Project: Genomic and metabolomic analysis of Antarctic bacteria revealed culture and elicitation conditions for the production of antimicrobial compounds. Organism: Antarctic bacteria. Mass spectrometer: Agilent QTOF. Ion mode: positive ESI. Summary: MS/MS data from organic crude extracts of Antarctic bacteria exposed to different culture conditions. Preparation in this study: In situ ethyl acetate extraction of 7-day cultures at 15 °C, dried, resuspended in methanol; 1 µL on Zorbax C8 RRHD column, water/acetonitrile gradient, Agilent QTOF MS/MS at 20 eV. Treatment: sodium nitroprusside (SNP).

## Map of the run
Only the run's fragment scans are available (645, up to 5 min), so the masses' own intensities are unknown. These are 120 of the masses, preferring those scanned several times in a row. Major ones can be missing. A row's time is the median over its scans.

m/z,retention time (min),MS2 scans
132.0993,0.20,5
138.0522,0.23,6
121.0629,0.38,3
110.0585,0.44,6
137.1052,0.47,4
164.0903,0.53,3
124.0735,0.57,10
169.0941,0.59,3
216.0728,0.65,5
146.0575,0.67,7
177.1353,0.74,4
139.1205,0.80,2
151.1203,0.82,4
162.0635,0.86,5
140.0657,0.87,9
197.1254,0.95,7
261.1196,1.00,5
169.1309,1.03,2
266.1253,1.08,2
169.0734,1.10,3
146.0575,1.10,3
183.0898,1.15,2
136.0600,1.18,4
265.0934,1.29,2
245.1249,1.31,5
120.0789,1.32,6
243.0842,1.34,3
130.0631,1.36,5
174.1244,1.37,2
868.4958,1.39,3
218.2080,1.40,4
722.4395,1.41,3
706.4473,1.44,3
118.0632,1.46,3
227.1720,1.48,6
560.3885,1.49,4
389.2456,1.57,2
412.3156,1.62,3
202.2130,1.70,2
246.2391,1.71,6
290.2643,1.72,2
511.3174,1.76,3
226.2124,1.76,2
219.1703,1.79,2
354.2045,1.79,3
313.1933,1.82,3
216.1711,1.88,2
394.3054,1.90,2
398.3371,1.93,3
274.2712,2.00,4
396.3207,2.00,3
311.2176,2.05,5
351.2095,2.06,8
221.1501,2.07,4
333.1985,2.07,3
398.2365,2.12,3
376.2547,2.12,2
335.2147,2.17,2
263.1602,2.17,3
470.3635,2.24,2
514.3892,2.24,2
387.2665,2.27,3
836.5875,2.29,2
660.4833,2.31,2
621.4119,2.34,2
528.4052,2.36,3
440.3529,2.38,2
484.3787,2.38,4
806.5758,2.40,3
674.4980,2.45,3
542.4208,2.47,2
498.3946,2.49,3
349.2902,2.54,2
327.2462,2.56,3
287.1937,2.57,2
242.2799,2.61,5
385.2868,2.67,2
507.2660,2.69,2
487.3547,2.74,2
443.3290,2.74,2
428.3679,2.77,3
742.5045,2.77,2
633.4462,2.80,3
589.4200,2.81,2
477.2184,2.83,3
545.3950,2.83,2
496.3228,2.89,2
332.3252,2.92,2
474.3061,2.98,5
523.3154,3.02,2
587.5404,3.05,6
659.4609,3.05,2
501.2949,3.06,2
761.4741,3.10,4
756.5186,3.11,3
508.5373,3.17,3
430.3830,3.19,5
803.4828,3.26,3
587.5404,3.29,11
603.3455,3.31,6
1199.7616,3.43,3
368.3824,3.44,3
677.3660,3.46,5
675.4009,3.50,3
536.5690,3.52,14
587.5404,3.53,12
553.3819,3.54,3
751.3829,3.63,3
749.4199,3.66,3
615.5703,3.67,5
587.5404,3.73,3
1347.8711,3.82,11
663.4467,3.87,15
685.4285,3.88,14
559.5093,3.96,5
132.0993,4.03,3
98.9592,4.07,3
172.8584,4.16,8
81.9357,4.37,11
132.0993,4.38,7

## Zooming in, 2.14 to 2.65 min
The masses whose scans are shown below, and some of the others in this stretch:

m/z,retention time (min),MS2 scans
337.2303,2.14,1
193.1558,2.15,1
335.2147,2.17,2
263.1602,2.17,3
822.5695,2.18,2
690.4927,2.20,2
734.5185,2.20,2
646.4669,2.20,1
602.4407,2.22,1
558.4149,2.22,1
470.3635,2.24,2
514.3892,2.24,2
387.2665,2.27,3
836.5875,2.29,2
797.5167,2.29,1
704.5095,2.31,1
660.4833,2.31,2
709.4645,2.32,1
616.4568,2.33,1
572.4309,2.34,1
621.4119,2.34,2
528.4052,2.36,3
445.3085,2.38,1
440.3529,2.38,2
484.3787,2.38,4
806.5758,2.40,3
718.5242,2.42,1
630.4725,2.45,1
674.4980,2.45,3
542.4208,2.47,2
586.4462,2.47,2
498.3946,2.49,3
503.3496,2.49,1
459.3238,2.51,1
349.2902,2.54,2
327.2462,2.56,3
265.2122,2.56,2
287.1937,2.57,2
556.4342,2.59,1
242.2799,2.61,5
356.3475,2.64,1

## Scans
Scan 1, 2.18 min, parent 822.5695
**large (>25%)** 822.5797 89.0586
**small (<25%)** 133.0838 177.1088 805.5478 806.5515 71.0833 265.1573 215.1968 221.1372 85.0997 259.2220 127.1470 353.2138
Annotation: Best ion formula, uncertain: C39H84NO16+. A better scan would help confirm this. (p = 0.74).
Annotated peaks: 822.5797 precursor | 806.5515 C38H80NO16+ | 805.5478 C39H81O16+ | 353.2138 C16H33O8+ | 265.1573 C19H21O+ | 221.1372 C10H21O5+ | 133.0838 C6H13O3+ | 127.1470 C9H19+ | 89.0586 C4H9O2+ | 85.0997 C6H13+

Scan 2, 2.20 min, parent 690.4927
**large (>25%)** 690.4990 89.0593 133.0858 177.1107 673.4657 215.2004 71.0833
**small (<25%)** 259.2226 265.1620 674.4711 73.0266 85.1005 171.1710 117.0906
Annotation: Likely formula C33H68O13 ([M+NH4]+, ion C33H72NO13+). (p = 0.75).
Annotated peaks: 690.4990 precursor | 673.4657 C33H69O13+ | 265.1620 C12H25O6+ | 215.2004 C13H27O2+ | 177.1107 C8H17O4+ | 133.0858 C6H13O3+ | 117.0906 C6H13O2+ | 89.0593 C4H9O2+ | 85.1005 C6H13+ | 73.0266 C3H5O2+
Candidates for C33H68O13 [M+NH4]+, with the chance of each: CCCCCCCCCOCCOCCOCCOCCOCCOCCOCCOCCOCCOCCOCCOCCO (0.52) | not listed (0.48)

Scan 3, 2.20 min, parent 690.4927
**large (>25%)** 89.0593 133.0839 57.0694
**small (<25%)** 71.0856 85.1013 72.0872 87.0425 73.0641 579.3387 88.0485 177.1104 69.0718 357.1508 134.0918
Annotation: Tentatively CCCCCCCCCOCCOCCOCCOCCOCCOCCOCCOCCOCCOCCOCCOCCO (C33H68O13, [M+NH4]+). (p = 0.51). Class: Organooxygen compounds.
Annotated peaks: 133.0839 C6H13O3+ | 89.0593 C4H9O2+ | 87.0425 C4H7O2+ | 85.1013 C6H13+ | 73.0641 C4H9O+ | 71.0856 C5H11+ | 57.0694 C4H9+
Candidates for C33H68O13 [M+NH4]+, with the chance of each: CCCCCCCCCOCCOCCOCCOCCOCCOCCOCCOCCOCCOCCOCCOCCO (0.51) | not listed (0.49)

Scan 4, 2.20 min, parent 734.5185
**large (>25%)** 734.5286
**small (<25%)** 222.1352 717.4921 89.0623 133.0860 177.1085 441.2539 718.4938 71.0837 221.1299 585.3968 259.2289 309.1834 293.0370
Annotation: Best ion formula, uncertain: C35H76NO14+. A better scan would help confirm this.

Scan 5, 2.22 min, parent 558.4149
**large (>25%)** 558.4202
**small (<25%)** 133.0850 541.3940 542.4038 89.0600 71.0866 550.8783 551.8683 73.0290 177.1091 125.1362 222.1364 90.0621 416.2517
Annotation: Likely formula C27H56O10 ([M+NH4]+, ion C27H60NO10+). A better scan would help confirm this. (p = 0.73).
Annotated peaks: 558.4202 precursor | 541.3940 C27H57O10+ | 416.2517 C17H38NO10+ | 133.0850 C6H13O3+ | 89.0600 C4H9O2+ | 73.0290 C3H5O2+ | 71.0866 C5H11+
Candidates for C27H56O10 [M+NH4]+, with the chance of each: CCCCCCCCCOCCOCCOCCOCCOCCOCCOCCOCCOCCO (0.28) | CCCCCC(CCC)OCCOCCOCCOCCOCCOCCOCCOCCOCCO (0.03) | not listed (0.69)

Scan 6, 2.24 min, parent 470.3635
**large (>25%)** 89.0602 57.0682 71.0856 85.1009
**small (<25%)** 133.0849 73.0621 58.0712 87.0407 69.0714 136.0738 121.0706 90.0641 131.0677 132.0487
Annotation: [M+NH4]+ of C23H48O8; a weak lead is CCCCCCCCCOCCOCCOCCOCCOCCOCCOCCO or something close to it. (p = 0.52).
Annotated peaks: 133.0849 C6H13O3+ | 89.0602 C4H9O2+ | 85.1009 C6H13+ | 71.0856 C5H11+ | 57.0682 C4H9+
Candidates for C23H48O8 [M+NH4]+, with the chance of each: CCCCCCCCCOCCOCCOCCOCCOCCOCCOCCO (0.41) | CCC(C)CCCCCOCCOCCOCCOCCOCCOCCOCCO (in silico) (0.03) | CC(C)CCCCCCOCCOCCOCCOCCOCCOCCOCCO (in silico) (0.03) | not listed (0.53)

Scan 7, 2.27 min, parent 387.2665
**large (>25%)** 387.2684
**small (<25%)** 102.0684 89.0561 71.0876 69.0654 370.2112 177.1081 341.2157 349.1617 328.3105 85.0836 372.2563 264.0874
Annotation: Best ion formula, uncertain: C19H40NaO6+. This ion alone may not settle the call.

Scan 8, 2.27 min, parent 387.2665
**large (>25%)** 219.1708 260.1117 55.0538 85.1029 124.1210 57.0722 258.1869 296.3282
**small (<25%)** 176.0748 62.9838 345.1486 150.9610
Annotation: Best ion formula, uncertain: C19H40NaO6+. This ion alone may not settle the call. Some main peaks are unassigned, so the spectrum may be mixed.

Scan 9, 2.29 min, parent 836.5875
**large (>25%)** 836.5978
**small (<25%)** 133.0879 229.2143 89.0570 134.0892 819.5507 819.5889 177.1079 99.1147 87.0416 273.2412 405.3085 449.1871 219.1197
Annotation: Best ion formula, uncertain: C40H86NO16+. A better scan would help confirm this.

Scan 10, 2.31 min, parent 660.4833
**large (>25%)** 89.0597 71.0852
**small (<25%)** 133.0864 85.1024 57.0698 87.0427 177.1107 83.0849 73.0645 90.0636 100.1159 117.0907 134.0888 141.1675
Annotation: [M+NH4]+ of C32H66O12; a weak lead is CCCCCCCCCCOCCOCCOCCOCCOCCOCCOCCOCCOCCOCCOCCO or something close to it. (p = 0.61). Class: Organooxygen compounds.
Annotated peaks: 177.1107 C8H17O4+ | 133.0864 C6H13O3+ | 89.0597 C4H9O2+ | 87.0427 C4H7O2+ | 85.1024 C6H13+ | 83.0849 C6H11+ | 71.0852 C5H11+ | 57.0698 C4H9+

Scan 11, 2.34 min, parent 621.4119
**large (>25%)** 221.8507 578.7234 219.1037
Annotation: Ion formula C30H62NaO11+; adduct and structure open. This ion alone may not settle the call.

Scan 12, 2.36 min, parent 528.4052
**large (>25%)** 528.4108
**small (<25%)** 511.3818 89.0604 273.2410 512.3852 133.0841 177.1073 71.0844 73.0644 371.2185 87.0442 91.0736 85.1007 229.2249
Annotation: Likely formula C26H54O9 ([M+NH4]+, ion C26H58NO9+). (p = 0.90). Class: Organooxygen compounds.
Annotated peaks: 528.4108 precursor | 511.3818 C26H55O9+ | 273.2410 C16H33O3+ | 133.0841 C6H13O3+ | 91.0736 C4H11O2+ | 89.0604 C4H9O2+ | 87.0442 C4H7O2+ | 85.1007 C6H13+ | 73.0644 C4H9O+ | 71.0844 C5H11+
Candidates for C26H54O9 [M+NH4]+, with the chance of each: CCCCCCCCCCOCCOCCOCCOCCOCCOCCOCCOCCO (0.49) | CC(C)CCCCCCCOCCOCCOCCOCCOCCOCCOCCOCCO (0.05) | not listed (0.46)

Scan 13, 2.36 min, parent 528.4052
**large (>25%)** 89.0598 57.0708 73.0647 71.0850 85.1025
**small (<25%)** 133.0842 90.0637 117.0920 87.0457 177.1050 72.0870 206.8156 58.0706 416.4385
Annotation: [M+NH4]+ of C26H54O9; a weak lead is CCCCCCCCCCOCCOCCOCCOCCOCCOCCOCCOCCO or something close to it. (p = 0.69). Class: Organooxygen compounds.
Annotated peaks: 133.0842 C6H13O3+ | 117.0920 C6H13O2+ | 89.0598 C4H9O2+ | 85.1025 C6H13+ | 73.0647 C4H9O+ | 71.0850 C5H11+ | 57.0708 C4H9+

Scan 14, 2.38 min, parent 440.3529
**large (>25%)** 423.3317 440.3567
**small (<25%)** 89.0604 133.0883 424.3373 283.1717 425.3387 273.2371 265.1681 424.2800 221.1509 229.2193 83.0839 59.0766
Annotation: [M+NH4]+ of C22H46O7; a weak lead is CCCCCCCCCCOCCOCCOCCOCCOCCOCCO or something close to it. (p = 0.60). Class: Organooxygen compounds.
Annotated peaks: 440.3567 precursor | 423.3317 C22H47O7+ | 283.1717 C12H27O7+ | 89.0604 C4H9O2+

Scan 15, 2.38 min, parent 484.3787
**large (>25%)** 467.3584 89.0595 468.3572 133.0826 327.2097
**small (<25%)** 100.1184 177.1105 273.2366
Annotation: Likely formula C24H50O8 ([M+NH4]+, ion C24H54NO8+). A better scan would help confirm this. (p = 0.70).
Annotated peaks: 467.3584 C24H51O8+ | 177.1105 C8H17O4+ | 89.0595 C4H9O2+
Candidates for C24H50O8 [M+NH4]+, with the chance of each: CCCCCCCCCCOCCOCCOCCOCCOCCOCCOCCO (0.27) | not listed (0.73)

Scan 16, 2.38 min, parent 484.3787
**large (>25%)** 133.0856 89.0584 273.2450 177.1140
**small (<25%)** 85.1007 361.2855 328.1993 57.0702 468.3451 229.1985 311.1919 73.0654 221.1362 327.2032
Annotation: Best ion formula, uncertain: C24H54NO8+. A better scan would help confirm this. (p = 0.72).
Annotated peaks: 327.2032 C14H31O8+ | 221.1362 C10H21O5+ | 133.0856 C6H13O3+ | 89.0584 C4H9O2+ | 85.1007 C6H13+ | 73.0654 C4H9O+ | 57.0702 C4H9+

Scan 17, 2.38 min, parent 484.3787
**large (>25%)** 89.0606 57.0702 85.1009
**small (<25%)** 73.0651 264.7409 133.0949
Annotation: Likely formula C24H50O8 ([M+NH4]+, ion C24H54NO8+). A better scan would help confirm this. (p = 0.81).
Annotated peaks: 89.0606 C4H9O2+ | 85.1009 C6H13+ | 73.0651 C4H9O+ | 57.0702 C4H9+
Candidates for C24H50O8 [M+NH4]+, with the chance of each: CCCCCCCCCCOCCOCCOCCOCCOCCOCCOCCO (0.39) | not listed (0.61)

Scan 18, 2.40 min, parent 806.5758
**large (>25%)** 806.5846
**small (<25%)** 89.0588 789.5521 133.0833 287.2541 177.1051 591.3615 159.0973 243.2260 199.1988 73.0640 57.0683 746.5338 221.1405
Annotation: Likely formula C39H80O15 ([M+NH4]+, ion C39H84NO15+). A better scan would help confirm this. (p = 0.73).
Annotated peaks: 806.5846 precursor | 789.5521 C39H81O15+ | 591.3615 C26H55O14+ | 89.0588 C4H9O2+ | 73.0640 C4H9O+ | 57.0683 C4H9+
Candidates for C39H80O15 [M+NH4]+, with the chance of each: CCCCCCCCCCCOCCOCCOCCOCCOCCOCCOCCOCCOCCOCCOCCOCCOCCOCCO (0.25) | not listed (0.75)

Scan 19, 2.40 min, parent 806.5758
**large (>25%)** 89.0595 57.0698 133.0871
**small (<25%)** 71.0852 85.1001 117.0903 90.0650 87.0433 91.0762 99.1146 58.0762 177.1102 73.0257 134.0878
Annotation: [M+NH4]+ of C39H80O15; a weak lead is CCCCCCCCCCCOCCOCCOCCOCCOCCOCCOCCOCCOCCOCCOCCOCCOCCOCCO or something close to it. (p = 0.51). Class: Organooxygen compounds.
Annotated peaks: 177.1102 C8H17O4+ | 133.0871 C6H13O3+ | 117.0903 C6H13O2+ | 91.0762 C4H11O2+ | 89.0595 C4H9O2+ | 87.0433 C4H7O2+ | 85.1001 C6H13+ | 71.0852 C5H11+ | 57.0698 C4H9+
Candidates for C39H80O15 [M+NH4]+, with the chance of each: CCCCCCCCCCCOCCOCCOCCOCCOCCOCCOCCOCCOCCOCCOCCOCCOCCOCCO (0.38) | not listed (0.62)

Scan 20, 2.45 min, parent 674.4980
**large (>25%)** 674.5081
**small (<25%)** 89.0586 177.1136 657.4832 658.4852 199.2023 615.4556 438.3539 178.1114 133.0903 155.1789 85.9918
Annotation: Ion formula C33H72NO12+; adduct and structure open. A better scan would help confirm this.

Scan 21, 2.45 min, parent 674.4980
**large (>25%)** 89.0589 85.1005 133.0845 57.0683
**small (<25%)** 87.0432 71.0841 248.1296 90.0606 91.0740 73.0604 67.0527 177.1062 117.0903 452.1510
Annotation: [M+NH4]+ of C33H68O12; a weak lead is CCCCCCCCCCCOCCOCCOCCOCCOCCOCCOCCOCCOCCOCCOCCO or something close to it. (p = 0.64). Class: Organooxygen compounds.
Annotated peaks: 248.1296 C14H18NO3+ | 133.0845 C6H13O3+ | 117.0903 C6H13O2+ | 91.0740 C4H11O2+ | 89.0589 C4H9O2+ | 87.0432 C4H7O2+ | 85.1005 C6H13+ | 71.0841 C5H11+ | 67.0527 C5H7+ | 57.0683 C4H9+

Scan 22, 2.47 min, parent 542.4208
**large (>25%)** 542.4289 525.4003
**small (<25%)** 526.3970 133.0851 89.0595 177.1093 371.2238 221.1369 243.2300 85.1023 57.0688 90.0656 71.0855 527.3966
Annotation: Best ion formula, uncertain: C27H60NO9+. A better scan would help confirm this. (p = 0.89).
Annotated peaks: 542.4289 precursor | 526.3970 C26H56NO9+ | 525.4003 C27H57O9+ | 371.2238 C16H35O9+ | 243.2300 C15H31O2+ | 221.1369 C10H21O5+ | 133.0851 C6H13O3+ | 89.0595 C4H9O2+ | 85.1023 C6H13+ | 71.0855 C5H11+ | 57.0688 C4H9+

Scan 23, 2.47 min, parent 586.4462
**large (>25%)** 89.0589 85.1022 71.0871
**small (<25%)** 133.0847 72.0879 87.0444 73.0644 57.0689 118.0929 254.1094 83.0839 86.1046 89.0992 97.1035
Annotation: [M+NH4]+ of C29H60O10; a weak lead is CCCCCCCCCCCOCCOCCOCCOCCOCCOCCOCCOCCOCCO or something close to it. (p = 0.51). Class: Organooxygen compounds.
Annotated peaks: 133.0847 C6H13O3+ | 89.0589 C4H9O2+ | 87.0444 C4H7O2+ | 85.1022 C6H13+ | 83.0839 C6H11+ | 73.0644 C4H9O+ | 57.0689 C4H9+

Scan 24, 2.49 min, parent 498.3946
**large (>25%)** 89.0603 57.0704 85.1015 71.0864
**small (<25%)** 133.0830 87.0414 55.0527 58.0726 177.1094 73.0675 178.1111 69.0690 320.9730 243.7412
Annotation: [M+NH4]+ of C25H52O8; a weak lead is CCCCCCCCCCCOCCOCCOCCOCCOCCOCCOCCO or something close to it. (p = 0.51). Class: Organooxygen compounds.
Annotated peaks: 89.0603 C4H9O2+ | 85.1015 C6H13+ | 71.0864 C5H11+ | 69.0690 C5H9+ | 57.0704 C4H9+ | 55.0527 C4H7+

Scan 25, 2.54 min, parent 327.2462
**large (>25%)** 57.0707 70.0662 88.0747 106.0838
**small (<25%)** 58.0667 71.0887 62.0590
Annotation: Small ions: 88.0747 C4H10NO+, 70.0662 C4H8N+, 62.0590 C2H8NO+, 57.0707 C4H9+. Possible markers: 70.0662 (proline immonium). Ranked ion formulas (unconfirmed): C18H35N2OS+, score 0.16. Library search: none.

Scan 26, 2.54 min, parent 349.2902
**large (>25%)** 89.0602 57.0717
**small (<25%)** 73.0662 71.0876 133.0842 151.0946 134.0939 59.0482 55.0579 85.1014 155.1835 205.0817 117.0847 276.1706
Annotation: [M+H]+ of C19H40O5; a weak lead is 2-[2-[2-(2-undecoxyethoxy)ethoxy]ethoxy]ethanol, CCCCCCCCCCCOCCOCCOCCOCCO or something close to it. (p = 0.69). Class: Organooxygen compounds.
Annotated peaks: 151.0946 C6H15O4+ | 85.1014 C6H13+ | 59.0482 C3H7O+

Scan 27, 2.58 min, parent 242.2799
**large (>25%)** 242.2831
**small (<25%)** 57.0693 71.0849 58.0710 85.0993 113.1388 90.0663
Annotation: Small ions: 85.0993 C6H13+. No formula scored well. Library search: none.

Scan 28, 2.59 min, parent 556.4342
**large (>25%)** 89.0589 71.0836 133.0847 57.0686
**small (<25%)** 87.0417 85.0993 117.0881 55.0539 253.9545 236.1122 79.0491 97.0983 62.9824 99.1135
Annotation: [M+NH4]+ of C28H58O9; a weak lead is Octaethylene glycol monododecyl ether, CCCCCCCCCCCCOCCOCCOCCOCCOCCOCCOCCOCCO or something close to it. (p = 0.70). Class: Organooxygen compounds.
Annotated peaks: 236.1122 C9H18NO6+ | 133.0847 C6H13O3+ | 89.0589 C4H9O2+ | 85.0993 C6H13+ | 57.0686 C4H9+ | 55.0539 C4H7+

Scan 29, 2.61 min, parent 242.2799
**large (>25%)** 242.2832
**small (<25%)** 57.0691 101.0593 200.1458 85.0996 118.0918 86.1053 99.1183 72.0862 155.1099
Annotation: No formula scored well. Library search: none.

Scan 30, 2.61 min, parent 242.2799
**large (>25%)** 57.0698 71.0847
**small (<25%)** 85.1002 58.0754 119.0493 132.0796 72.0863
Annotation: No formula scored well. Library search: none.

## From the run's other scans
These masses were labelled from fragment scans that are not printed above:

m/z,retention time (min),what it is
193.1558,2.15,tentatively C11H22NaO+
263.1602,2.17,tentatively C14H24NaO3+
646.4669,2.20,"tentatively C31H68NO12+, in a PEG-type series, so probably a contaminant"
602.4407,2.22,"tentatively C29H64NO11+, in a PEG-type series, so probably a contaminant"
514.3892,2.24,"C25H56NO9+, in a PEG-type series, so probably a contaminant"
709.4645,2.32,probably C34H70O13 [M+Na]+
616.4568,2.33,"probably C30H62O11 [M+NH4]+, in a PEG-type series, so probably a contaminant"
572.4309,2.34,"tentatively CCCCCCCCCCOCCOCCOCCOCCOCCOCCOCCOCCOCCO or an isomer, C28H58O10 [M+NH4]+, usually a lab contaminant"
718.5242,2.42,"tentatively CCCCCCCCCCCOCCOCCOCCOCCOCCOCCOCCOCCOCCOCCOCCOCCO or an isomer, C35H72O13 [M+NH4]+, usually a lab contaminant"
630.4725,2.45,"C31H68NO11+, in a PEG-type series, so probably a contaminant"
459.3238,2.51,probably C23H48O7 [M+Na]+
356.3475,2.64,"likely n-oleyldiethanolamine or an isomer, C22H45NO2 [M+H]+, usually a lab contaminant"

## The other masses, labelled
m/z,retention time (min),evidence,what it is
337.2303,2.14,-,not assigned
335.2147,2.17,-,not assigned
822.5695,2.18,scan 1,tentatively C39H84NO16+
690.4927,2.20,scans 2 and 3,"tentatively CCCCCCCCCOCCOCCOCCOCCOCCOCCOCCOCCOCCOCCOCCOCCO, C33H68O13 [M+NH4]+, usually a lab contaminant"
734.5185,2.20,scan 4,"tentatively C35H76NO14+, in a PEG-type series, so probably a contaminant"
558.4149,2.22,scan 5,"probably C27H56O10 [M+NH4]+, in a PEG-type series, so probably a contaminant"
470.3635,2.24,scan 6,"tentatively CCCCCCCCCOCCOCCOCCOCCOCCOCCOCCO or an isomer, C23H48O8 [M+NH4]+, usually a lab contaminant"
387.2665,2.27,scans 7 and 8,tentatively C19H40NaO6+
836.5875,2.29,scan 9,tentatively C40H86NO16+
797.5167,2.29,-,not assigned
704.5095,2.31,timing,probably [M+NH4]+ of the molecule that gives 709.4645 (C34H70O13)
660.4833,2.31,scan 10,"tentatively CCCCCCCCCCOCCOCCOCCOCCOCCOCCOCCOCCOCCOCCOCCO or an isomer, C32H66O12 [M+NH4]+, usually a lab contaminant"
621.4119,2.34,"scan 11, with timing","probably [M+Na]+ of the molecule that gives 616.4568 (C30H62O11), in a PEG-type series, so probably a contaminant"
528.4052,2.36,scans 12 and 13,"tentatively CCCCCCCCCCOCCOCCOCCOCCOCCOCCOCCOCCO or an isomer, C26H54O9 [M+NH4]+, usually a lab contaminant"
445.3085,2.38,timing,"probably [M+Na]+ of the molecule that gives 440.3529 (tentatively CCCCCCCCCCOCCOCCOCCOCCOCCOCCO or an isomer), usually a lab contaminant"
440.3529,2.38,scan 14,"tentatively CCCCCCCCCCOCCOCCOCCOCCOCCOCCO or an isomer, C22H46O7 [M+NH4]+, usually a lab contaminant"
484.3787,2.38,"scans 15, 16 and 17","probably C24H50O8 [M+NH4]+, in a PEG-type series, so probably a contaminant"
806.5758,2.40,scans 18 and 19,"tentatively CCCCCCCCCCCOCCOCCOCCOCCOCCOCCOCCOCCOCCOCCOCCOCCOCCOCCO or an isomer, C39H80O15 [M+NH4]+, usually a lab contaminant"
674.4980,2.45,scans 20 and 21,"tentatively CCCCCCCCCCCOCCOCCOCCOCCOCCOCCOCCOCCOCCOCCOCCO or an isomer, C33H68O12 [M+NH4]+, usually a lab contaminant"
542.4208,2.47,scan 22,"tentatively C27H60NO9+, in a PEG-type series, so probably a contaminant"
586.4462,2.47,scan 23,"tentatively CCCCCCCCCCCOCCOCCOCCOCCOCCOCCOCCOCCOCCO or an isomer, C29H60O10 [M+NH4]+, usually a lab contaminant"
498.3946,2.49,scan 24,"tentatively CCCCCCCCCCCOCCOCCOCCOCCOCCOCCOCCO or an isomer, C25H52O8 [M+NH4]+, usually a lab contaminant"
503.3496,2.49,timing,"probably [M+Na]+ of the molecule that gives 498.3946 (tentatively CCCCCCCCCCCOCCOCCOCCOCCOCCOCCOCCO or an isomer), usually a lab contaminant"
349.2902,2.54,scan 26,"tentatively 2-[2-[2-(2-undecoxyethoxy)ethoxy]ethoxy]ethanol or an isomer, C19H40O5 [M+H]+, usually a lab contaminant"
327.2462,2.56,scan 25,not assigned
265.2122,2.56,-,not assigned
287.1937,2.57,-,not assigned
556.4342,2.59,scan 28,"tentatively Octaethylene glycol monododecyl ether or an isomer, C28H58O9 [M+NH4]+, usually a lab contaminant"
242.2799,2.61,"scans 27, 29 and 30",not assigned

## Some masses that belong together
- At 2.32 min, 2 masses probably come from one molecule, C34H70O13: 709.4645 [M+Na]+ and 704.5095 [M+NH4]+.
- At 2.33 min, 2 masses probably come from one molecule, C30H62O11, in a PEG-type series, so probably a contaminant: 616.4568 [M+NH4]+ and 621.4119 [M+Na]+.
- At 2.38 min, 2 masses probably come from one molecule, tentatively CCCCCCCCCCOCCOCCOCCOCCOCCOCCO or an isomer (C22H46O7), usually a lab contaminant: 440.3529 [M+NH4]+ and 445.3085 [M+Na]+.
- At 2.49 min, 2 masses probably come from one molecule, tentatively CCCCCCCCCCCOCCOCCOCCOCCOCCOCCOCCO or an isomer (C25H52O8), usually a lab contaminant: 498.3946 [M+NH4]+ and 503.3496 [M+Na]+.